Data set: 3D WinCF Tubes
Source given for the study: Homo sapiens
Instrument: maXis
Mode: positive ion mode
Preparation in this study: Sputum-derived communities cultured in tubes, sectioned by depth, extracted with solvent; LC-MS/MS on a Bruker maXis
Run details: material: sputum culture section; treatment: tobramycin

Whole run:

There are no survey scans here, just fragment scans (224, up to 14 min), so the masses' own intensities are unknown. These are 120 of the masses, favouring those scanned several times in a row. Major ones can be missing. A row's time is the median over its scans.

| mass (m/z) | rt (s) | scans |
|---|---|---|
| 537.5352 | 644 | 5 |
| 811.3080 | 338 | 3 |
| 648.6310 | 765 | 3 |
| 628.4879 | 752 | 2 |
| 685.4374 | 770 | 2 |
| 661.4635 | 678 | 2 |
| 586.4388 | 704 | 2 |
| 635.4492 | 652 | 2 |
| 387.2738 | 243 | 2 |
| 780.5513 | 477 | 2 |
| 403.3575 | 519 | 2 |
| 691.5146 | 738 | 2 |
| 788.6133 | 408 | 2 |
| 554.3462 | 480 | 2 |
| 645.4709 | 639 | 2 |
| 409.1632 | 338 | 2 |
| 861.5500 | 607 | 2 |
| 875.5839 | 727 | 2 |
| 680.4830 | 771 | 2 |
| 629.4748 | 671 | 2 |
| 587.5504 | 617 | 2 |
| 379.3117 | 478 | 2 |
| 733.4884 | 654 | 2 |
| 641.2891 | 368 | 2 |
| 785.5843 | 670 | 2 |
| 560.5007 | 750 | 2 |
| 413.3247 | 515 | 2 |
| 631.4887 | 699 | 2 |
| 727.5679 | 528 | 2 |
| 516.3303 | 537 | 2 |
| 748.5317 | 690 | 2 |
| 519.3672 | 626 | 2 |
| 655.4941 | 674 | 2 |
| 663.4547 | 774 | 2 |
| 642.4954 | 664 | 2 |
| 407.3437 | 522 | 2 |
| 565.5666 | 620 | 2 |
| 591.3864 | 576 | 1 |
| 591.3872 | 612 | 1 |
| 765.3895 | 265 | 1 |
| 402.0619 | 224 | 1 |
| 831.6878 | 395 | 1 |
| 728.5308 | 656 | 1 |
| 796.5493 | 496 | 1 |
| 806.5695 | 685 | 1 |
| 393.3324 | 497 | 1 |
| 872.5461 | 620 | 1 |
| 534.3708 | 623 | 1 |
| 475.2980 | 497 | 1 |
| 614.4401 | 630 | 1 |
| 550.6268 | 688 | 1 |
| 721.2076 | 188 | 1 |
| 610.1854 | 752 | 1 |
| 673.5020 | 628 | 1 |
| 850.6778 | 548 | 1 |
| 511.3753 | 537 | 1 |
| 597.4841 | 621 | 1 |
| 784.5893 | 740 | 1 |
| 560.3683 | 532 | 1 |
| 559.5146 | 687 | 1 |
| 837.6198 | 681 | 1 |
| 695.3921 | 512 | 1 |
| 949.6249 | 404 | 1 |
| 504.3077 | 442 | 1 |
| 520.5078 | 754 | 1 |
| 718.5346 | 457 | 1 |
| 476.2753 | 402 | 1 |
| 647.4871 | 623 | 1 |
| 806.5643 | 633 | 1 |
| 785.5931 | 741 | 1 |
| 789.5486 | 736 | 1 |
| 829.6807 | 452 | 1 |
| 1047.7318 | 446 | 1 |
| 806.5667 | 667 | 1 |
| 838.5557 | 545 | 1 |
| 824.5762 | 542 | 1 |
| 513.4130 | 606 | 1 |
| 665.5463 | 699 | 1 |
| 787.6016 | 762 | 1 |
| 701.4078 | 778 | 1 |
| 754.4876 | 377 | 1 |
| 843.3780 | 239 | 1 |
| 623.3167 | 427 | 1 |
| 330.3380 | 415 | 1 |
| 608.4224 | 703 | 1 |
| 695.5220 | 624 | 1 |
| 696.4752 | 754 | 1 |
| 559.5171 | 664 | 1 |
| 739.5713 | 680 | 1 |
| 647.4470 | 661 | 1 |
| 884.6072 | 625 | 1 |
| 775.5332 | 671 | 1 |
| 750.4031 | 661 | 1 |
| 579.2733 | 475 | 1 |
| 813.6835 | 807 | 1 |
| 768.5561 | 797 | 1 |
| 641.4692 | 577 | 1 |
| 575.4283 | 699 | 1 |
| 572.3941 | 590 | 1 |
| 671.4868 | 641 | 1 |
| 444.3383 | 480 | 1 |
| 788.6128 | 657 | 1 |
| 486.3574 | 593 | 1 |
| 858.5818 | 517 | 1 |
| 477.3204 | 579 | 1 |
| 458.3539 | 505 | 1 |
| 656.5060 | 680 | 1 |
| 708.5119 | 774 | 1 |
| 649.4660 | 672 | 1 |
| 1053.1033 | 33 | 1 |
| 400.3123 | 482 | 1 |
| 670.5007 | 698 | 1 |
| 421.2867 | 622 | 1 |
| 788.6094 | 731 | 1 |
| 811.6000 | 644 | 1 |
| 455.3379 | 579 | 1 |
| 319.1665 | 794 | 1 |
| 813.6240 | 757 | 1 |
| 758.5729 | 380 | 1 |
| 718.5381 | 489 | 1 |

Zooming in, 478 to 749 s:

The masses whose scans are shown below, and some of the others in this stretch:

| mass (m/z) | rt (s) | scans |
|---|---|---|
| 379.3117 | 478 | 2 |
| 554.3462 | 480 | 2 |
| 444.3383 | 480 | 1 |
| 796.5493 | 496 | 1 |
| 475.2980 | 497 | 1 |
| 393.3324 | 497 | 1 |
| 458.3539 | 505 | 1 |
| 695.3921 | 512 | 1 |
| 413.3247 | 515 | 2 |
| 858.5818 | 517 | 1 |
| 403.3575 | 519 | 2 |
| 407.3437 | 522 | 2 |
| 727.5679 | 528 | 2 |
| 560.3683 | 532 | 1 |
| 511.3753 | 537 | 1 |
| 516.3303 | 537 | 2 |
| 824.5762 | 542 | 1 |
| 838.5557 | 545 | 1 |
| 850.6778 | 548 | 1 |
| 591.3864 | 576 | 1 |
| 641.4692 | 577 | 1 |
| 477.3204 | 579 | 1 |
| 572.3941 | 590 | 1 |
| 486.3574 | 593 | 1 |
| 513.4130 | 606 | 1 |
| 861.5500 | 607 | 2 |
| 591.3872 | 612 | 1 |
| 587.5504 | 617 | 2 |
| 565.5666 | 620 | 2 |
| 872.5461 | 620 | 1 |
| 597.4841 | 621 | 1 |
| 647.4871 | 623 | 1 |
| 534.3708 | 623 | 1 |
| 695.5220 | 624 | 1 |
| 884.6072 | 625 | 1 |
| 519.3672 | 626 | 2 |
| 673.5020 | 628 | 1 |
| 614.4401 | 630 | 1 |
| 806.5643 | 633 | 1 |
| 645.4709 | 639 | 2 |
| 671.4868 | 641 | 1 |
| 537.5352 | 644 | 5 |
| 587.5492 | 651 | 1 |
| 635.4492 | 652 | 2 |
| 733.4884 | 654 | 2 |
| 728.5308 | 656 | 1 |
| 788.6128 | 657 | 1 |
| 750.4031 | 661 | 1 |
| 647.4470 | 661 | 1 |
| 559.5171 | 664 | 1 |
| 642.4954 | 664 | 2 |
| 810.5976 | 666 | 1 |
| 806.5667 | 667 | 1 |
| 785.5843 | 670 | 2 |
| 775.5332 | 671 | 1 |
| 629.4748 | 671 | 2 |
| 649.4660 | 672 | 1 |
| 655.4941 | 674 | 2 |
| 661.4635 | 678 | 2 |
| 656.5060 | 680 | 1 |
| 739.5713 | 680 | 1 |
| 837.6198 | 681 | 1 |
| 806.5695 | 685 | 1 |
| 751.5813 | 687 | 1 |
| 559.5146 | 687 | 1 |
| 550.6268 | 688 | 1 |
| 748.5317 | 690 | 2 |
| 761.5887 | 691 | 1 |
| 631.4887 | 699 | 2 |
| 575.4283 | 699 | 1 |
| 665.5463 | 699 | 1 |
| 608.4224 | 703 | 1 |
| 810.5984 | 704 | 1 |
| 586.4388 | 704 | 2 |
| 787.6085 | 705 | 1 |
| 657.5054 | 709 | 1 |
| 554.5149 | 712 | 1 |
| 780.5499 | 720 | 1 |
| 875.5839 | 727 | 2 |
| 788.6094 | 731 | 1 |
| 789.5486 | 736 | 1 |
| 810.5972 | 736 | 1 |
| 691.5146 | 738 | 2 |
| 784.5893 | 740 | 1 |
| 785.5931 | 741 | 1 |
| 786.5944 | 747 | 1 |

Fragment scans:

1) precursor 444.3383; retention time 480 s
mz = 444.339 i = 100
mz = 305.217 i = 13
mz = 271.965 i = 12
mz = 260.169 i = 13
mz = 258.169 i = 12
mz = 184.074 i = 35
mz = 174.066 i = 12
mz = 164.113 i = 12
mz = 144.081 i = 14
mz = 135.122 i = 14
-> Fragments with one fitting formula: 144.081 C10H10N+.

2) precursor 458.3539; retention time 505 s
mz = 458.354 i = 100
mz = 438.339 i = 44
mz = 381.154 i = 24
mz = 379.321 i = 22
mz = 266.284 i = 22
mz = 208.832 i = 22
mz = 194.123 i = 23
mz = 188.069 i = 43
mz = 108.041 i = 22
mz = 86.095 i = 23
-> Fragments with one fitting formula: 86.095 C5H12N+. Possible markers: 86.095 (leucine or isoleucine immonium).

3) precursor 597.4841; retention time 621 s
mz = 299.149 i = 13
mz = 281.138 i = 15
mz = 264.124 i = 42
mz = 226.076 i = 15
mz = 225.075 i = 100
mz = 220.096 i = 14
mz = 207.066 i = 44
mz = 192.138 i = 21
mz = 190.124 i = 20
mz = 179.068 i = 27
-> No annotation.

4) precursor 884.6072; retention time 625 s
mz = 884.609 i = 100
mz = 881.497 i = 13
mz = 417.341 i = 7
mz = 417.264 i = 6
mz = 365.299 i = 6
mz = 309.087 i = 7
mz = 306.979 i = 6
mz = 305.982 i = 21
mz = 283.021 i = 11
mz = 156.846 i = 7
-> Probably Hex2Cer 34:1;O2, C46H87NO13, as [M+Na]+. Another ion of the same compound would help confirm this.
Peak formulas, by exact mass: 884.609 C46H87NNaO13+ (precursor); 417.264 C25H37O5+; 365.299 C21H42NaO3+

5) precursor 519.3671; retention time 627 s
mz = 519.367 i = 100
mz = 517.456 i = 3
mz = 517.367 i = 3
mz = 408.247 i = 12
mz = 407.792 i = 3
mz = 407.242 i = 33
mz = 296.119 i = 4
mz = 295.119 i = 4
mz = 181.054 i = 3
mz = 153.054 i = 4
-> Ion C29H52NaO6+, likely [M+Na]+ of C29H52O6; structure open. A better scan would help confirm this.
Peak formulas, by exact mass: 519.367 C29H52NaO6+ (precursor); 407.242 C21H36NaO6+ (C8H16 lost); 153.054 C8H9O3+

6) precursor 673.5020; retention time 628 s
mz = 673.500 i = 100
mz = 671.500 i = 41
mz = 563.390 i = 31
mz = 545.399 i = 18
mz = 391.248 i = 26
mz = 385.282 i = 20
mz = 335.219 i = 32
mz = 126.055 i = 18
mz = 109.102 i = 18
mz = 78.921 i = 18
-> Ion formula probably C39H70NaO7+. Another ion of the same compound would help confirm this. Some main peaks are unassigned, so the spectrum may be mixed.

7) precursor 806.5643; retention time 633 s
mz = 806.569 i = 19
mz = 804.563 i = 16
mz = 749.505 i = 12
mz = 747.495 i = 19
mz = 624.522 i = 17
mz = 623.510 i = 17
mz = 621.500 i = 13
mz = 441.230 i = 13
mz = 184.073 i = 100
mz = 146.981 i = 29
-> Ion formula probably C46H81NO8P+.
Peak formulas, by exact mass: 806.569 C46H81NO8P+ (precursor); 749.505 C43H74O8P+ (C3H7N lost); 747.495 C43H72O8P+ (C3H9N lost)

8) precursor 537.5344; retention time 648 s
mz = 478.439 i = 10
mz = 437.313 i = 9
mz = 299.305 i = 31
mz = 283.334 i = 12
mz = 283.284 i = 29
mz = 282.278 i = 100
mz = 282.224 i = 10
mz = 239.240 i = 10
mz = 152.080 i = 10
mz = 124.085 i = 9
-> Ion formula probably C34H69N2O2+.
Peak formulas, by exact mass: 299.305 C18H39N2O+; 283.334 C20H43+; 282.278 C18H36NO+
Ranked candidates for C34H68N2O2 [M+H]+: N-[2-(hexadecanoylamino)ethyl]hexadecanamide, CCCCCCCCCCCCCCCC(=O)NCCNC(=O)CCCCCCCCCCCCCCC: 22%; 2-hexyl-N-[2-(2-hexyldecanoylamino)ethyl]decanamide, CCCCCCCCC(CCCCCC)C(=O)NCCNC(=O)C(CCCCCC)CCCCCCCC: 4%; other: 74%

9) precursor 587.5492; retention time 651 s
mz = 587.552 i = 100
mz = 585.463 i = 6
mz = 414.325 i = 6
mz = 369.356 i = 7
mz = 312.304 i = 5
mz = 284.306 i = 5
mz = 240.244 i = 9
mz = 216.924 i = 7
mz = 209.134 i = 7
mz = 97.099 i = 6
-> Ion formula probably C36H72N2NaO2+. Another ion of the same compound would help confirm this.

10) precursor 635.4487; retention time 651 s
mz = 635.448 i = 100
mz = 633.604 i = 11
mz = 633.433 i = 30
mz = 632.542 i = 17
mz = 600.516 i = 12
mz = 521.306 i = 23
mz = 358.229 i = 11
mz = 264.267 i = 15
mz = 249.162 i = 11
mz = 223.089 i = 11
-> Ion formula probably C35H64NaO8+. Another ion of the same compound would help confirm this.

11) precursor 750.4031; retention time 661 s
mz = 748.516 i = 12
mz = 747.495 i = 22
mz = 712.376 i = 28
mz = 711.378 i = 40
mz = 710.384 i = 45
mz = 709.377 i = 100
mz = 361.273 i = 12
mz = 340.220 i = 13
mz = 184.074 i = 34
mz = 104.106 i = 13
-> Fragments with one fitting formula: 104.106 C5H14NO+.

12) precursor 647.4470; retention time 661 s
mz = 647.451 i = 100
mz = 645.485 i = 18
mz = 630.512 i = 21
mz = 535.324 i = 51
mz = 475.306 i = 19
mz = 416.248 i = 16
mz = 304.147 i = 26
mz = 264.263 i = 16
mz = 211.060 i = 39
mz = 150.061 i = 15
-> Ion formula probably C36H64NaO8+. Another ion of the same compound would help confirm this.

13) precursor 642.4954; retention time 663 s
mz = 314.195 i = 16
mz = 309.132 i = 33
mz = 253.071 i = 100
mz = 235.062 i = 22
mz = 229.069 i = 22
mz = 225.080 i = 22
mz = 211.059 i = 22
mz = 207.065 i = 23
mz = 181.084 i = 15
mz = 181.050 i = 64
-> Ion formula probably C36H68NO8+. A better scan would help confirm this.
Peak formulas, by exact mass: 314.195 C16H28NO5+; 309.132 C16H21O6+; 253.071 C12H13O6+; 229.069 C10H13O6+; 211.059 C10H11O5+; 207.065 C11H11O4+; 181.084 C10H13O3+; 181.050 C9H9O4+

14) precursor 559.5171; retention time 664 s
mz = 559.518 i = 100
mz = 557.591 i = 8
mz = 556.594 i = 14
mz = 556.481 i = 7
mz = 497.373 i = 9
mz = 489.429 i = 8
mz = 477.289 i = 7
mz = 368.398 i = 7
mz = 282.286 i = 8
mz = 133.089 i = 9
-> Ion formula probably C34H68N2NaO2+. Another ion of the same compound would help confirm this.

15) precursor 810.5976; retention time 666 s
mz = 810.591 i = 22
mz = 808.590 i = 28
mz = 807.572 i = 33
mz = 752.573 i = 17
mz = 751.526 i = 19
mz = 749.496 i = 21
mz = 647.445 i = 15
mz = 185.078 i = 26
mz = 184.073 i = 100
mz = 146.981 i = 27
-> Ion C46H85NO8P+, likely [M+H]+ of C46H84NO8P; structure open.

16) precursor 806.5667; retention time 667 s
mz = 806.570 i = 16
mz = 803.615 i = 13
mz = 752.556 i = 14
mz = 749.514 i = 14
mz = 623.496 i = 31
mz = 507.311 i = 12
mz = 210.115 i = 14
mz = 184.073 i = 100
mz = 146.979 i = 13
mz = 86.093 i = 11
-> Probably PC 38:6, C46H80NO8P, as [M+H]+.
Peak formulas, by exact mass: 806.570 C46H81NO8P+ (precursor); 752.556 C43H79NO7P+ (C3H2O lost); 749.514 C43H74O8P+ (C3H7N lost)

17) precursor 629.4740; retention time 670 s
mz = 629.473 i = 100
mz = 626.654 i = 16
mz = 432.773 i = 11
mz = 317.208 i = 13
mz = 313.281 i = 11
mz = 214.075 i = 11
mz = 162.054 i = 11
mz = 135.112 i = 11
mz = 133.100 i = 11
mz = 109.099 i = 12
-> Ion formula probably C37H66NaO6+. Another ion of the same compound would help confirm this.

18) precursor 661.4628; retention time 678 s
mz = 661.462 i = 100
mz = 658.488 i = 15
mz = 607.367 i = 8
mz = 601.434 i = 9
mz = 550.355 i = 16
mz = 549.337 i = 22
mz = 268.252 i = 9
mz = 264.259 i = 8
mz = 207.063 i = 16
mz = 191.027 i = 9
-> Ion formula probably C37H66NaO8+. Another ion of the same compound would help confirm this.

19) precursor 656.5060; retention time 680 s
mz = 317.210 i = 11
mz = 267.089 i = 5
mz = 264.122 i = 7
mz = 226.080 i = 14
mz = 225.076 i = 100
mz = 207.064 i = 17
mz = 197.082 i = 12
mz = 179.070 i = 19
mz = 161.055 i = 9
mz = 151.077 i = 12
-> Ion C37H70NO8+, likely [M+NH4]+ of C37H66O8; structure open. Class: Carboxylic acids and derivatives.
Peak formulas, by exact mass: 317.210 C20H29O3+; 264.122 C14H18NO4+; 225.076 C11H13O5+; 207.064 C11H11O4+; 197.082 C10H13O4+; 179.070 C10H11O3+

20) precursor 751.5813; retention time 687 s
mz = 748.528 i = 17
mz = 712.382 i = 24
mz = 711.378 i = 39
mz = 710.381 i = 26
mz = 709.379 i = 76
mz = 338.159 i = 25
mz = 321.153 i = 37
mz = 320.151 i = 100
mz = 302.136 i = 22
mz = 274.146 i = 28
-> Not annotated.

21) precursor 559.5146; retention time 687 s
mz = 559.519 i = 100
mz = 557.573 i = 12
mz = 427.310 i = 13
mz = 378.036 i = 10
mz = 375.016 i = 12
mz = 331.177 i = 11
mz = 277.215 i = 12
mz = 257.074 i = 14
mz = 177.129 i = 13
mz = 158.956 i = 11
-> Ion formula probably C34H68N2NaO2+. Another ion of the same compound would help confirm this.

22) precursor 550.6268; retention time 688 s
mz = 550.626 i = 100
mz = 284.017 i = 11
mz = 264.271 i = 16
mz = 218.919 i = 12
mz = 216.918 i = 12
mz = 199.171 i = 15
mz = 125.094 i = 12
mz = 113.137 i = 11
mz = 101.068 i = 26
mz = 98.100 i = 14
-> Ion formula probably C38H80N+. Some main peaks are unassigned, so the spectrum may be mixed.

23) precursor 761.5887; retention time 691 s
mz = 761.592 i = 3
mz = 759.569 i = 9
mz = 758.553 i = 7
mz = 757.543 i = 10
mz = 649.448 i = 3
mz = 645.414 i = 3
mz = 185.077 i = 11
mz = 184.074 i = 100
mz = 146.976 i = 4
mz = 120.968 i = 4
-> Ion formula probably C42H83NO8P+. The selected precursor is its M+1 isotope peak.

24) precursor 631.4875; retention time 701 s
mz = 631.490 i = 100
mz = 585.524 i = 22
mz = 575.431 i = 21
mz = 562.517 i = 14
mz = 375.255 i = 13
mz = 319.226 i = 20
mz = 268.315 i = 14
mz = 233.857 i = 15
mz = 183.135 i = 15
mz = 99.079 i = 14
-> Ion formula probably C39H67O6+. A better scan would help confirm this.

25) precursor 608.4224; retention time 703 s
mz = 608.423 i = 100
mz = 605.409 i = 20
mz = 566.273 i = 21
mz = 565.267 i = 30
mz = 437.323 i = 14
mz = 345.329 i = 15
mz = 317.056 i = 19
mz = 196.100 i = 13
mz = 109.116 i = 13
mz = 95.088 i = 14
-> Ion formula probably C36H60NNaO3P+. Another ion of the same compound would help confirm this.

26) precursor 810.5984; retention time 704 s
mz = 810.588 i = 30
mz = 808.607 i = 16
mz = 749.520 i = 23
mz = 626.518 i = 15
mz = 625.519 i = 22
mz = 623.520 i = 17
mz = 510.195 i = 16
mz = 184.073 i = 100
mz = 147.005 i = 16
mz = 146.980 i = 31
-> Probably PC 38:4, C46H84NO8P, as [M+H]+.
Peak formulas, by exact mass: 147.005 CH8O6P+

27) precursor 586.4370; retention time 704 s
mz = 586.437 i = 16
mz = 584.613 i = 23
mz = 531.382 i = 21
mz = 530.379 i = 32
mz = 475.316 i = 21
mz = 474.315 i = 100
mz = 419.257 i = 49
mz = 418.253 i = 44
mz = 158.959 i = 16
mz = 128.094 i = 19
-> Ion formula probably C38H56N3O2+. A better scan would help confirm this.

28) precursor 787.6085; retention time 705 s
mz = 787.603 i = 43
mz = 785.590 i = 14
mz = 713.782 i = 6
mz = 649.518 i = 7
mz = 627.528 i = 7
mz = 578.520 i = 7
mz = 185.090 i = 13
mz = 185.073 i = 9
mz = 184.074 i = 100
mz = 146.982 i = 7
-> Ion formula probably C44H85NO8P+. The selected precursor is its M+1 isotope peak.

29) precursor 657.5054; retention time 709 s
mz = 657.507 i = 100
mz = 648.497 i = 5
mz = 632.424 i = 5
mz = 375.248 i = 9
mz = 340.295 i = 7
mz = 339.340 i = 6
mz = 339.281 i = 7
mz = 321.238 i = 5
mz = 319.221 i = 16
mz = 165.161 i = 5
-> Ion formula probably C39H70NaO6+.
Peak formulas, by exact mass: 657.507 C39H70NaO6+ (precursor); 375.248 C21H36NaO4+; 321.238 C18H34NaO3+; 319.221 C18H32NaO3+

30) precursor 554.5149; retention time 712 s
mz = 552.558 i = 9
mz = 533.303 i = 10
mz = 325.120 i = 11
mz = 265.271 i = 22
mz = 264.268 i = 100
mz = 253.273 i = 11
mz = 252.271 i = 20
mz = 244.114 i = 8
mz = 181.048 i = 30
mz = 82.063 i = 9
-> Probably Cer 34:1;O3, C34H67NO4, as [M+H]+.
Peak formulas, by exact mass: 264.268 C18H34N+

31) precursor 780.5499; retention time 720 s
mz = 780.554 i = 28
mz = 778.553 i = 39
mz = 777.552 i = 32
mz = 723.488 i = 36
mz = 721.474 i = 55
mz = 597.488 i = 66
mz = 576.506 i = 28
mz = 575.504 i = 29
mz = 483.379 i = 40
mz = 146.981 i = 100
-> Probably PC 34:2, C42H80NO8P, as [M+Na]+.
Peak formulas, by exact mass: 780.554 C42H80NNaO8P+ (precursor); 723.488 C39H73NaO8P+ (C3H7N lost); 721.474 C39H71NaO8P+ (C3H9N lost); 146.981 C2H5NaO4P+

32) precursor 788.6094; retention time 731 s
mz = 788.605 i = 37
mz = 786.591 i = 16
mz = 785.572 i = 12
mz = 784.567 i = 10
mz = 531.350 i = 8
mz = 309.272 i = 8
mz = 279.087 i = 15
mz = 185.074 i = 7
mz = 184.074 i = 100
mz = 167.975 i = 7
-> Ion formula probably C44H87NO8P+.

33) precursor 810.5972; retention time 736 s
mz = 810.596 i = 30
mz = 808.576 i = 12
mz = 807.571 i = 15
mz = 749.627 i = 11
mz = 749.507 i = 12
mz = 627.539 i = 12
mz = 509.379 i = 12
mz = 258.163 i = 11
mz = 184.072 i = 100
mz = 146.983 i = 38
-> Probably PC 38:4, C46H84NO8P, as [M+H]+.
Peak formulas, by exact mass: 810.596 C46H85NO8P+ (precursor); 146.983 C4H4O4P+

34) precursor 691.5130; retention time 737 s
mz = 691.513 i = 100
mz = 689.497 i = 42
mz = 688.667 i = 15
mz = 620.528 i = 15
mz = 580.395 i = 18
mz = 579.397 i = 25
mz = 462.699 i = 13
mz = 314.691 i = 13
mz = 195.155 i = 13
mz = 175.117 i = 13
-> Ion formula probably C39H72NaO8+. Another ion of the same compound would help confirm this.

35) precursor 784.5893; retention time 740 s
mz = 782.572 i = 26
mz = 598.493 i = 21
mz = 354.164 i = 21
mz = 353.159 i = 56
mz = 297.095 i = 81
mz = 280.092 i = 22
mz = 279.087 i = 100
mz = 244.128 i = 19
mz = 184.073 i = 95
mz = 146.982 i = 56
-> Ion formula probably C44H83NO8P+. A better scan would help confirm this.

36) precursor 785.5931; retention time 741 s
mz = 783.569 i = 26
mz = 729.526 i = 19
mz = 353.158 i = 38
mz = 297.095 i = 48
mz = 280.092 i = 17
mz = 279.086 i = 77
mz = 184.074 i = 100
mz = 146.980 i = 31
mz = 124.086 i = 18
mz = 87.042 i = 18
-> Precursor loses C4H8 to 729.526. Fragments with one fitting formula: 87.042 C4H7O2+.

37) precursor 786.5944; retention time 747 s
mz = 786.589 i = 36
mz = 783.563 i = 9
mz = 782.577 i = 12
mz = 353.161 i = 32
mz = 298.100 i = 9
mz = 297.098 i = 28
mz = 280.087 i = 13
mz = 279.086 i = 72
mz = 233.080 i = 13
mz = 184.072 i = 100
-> Ion formula probably C44H85NO8P+. A better scan would help confirm this.

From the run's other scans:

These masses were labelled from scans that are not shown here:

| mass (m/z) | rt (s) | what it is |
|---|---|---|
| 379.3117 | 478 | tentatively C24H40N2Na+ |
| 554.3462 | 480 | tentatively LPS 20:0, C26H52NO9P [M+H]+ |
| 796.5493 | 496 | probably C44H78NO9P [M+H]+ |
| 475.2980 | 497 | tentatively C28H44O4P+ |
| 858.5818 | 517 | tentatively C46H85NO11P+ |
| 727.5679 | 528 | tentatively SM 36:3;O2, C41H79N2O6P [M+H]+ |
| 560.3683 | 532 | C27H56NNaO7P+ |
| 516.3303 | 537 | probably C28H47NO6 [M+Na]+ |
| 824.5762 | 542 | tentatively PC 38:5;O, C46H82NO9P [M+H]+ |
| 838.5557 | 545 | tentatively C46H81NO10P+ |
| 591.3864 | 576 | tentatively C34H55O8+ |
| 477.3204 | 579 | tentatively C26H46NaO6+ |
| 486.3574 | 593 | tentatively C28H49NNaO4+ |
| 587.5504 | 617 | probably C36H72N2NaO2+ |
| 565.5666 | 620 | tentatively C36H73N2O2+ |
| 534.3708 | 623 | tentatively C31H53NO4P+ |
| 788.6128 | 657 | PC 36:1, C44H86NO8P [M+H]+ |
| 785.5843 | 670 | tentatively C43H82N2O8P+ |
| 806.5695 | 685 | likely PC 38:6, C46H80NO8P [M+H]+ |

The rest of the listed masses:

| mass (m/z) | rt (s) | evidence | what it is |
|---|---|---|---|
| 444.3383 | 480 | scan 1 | unassigned |
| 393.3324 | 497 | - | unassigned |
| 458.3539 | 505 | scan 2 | unassigned |
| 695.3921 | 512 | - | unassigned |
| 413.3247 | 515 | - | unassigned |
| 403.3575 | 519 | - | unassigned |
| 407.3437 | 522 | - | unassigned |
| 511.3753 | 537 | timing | probably [M+NH4]+ of the molecule that gives 516.3303 (C28H47NO6) |
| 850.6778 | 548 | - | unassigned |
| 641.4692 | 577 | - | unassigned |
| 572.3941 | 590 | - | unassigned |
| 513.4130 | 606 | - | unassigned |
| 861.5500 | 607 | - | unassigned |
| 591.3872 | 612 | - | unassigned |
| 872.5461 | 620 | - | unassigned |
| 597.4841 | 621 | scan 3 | unassigned |
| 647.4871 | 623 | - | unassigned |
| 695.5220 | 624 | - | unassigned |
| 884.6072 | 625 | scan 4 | likely Hex2Cer 34:1;O2, C46H87NO13 [M+Na]+ |
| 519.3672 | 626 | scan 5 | probably C29H52O6 [M+Na]+ |
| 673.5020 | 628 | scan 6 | tentatively C39H70NaO7+ (the spectrum may be mixed) |
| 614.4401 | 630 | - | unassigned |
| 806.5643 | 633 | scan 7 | tentatively C46H81NO8P+ |
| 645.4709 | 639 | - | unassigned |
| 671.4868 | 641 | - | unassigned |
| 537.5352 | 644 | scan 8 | tentatively C34H69N2O2+ |
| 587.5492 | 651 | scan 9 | tentatively C36H72N2NaO2+ |
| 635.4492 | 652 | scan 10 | tentatively C35H64NaO8+ |
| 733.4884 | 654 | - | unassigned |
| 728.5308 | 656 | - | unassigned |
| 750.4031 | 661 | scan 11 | unassigned |
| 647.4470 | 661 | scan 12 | tentatively C36H64NaO8+ |
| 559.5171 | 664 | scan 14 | tentatively C34H68N2NaO2+ |
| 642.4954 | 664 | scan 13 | tentatively C36H68NO8+ |
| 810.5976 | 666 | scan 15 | probably C46H84NO8P [M+H]+ |
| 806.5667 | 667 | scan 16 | likely PC 38:6, C46H80NO8P [M+H]+ |
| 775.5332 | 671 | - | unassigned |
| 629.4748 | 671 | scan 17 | tentatively C37H66NaO6+ |
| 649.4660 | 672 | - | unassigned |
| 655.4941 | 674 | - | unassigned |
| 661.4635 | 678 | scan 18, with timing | probably [M+Na]+ of the molecule that gives 656.5060 (C37H66O8) |
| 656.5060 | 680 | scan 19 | probably C37H66O8 [M+NH4]+ |
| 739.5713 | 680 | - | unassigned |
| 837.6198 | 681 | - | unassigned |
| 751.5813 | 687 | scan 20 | unassigned |
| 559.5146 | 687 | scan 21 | tentatively C34H68N2NaO2+ |
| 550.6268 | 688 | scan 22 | tentatively C38H80N+ (the spectrum may be mixed) |
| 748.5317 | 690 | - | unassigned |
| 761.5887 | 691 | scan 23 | perhaps an isotope peak of C42H83NO8P+ |
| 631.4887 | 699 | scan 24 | tentatively C39H67O6+ |
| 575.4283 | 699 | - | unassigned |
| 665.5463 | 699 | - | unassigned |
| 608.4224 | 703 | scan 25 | tentatively C36H60NNaO3P+ |
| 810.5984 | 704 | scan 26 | likely PC 38:4, C46H84NO8P [M+H]+ |
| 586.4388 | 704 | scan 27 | tentatively C38H56N3O2+ |
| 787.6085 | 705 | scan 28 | perhaps an isotope peak of C44H85NO8P+ |
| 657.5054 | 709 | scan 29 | tentatively C39H70NaO6+ |
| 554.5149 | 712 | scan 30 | likely Cer 34:1;O3, C34H67NO4 [M+H]+ |
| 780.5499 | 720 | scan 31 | likely PC 34:2, C42H80NO8P [M+Na]+ |
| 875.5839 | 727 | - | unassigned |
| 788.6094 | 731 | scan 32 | tentatively C44H87NO8P+ |
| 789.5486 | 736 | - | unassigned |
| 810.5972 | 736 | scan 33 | likely PC 38:4, C46H84NO8P [M+H]+ |
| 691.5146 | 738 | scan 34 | tentatively C39H72NaO8+ |
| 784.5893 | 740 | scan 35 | tentatively C44H83NO8P+ |
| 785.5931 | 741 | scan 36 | unassigned |
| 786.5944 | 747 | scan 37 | tentatively C44H85NO8P+ |

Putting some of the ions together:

- At 537 s, 2 masses probably come from one molecule, C28H47NO6: 516.3303 [M+Na]+ and 511.3753 [M+NH4]+.
- At 680 s, 2 masses probably come from one molecule, C37H66O8: 656.5060 [M+NH4]+ and 661.4635 [M+Na]+.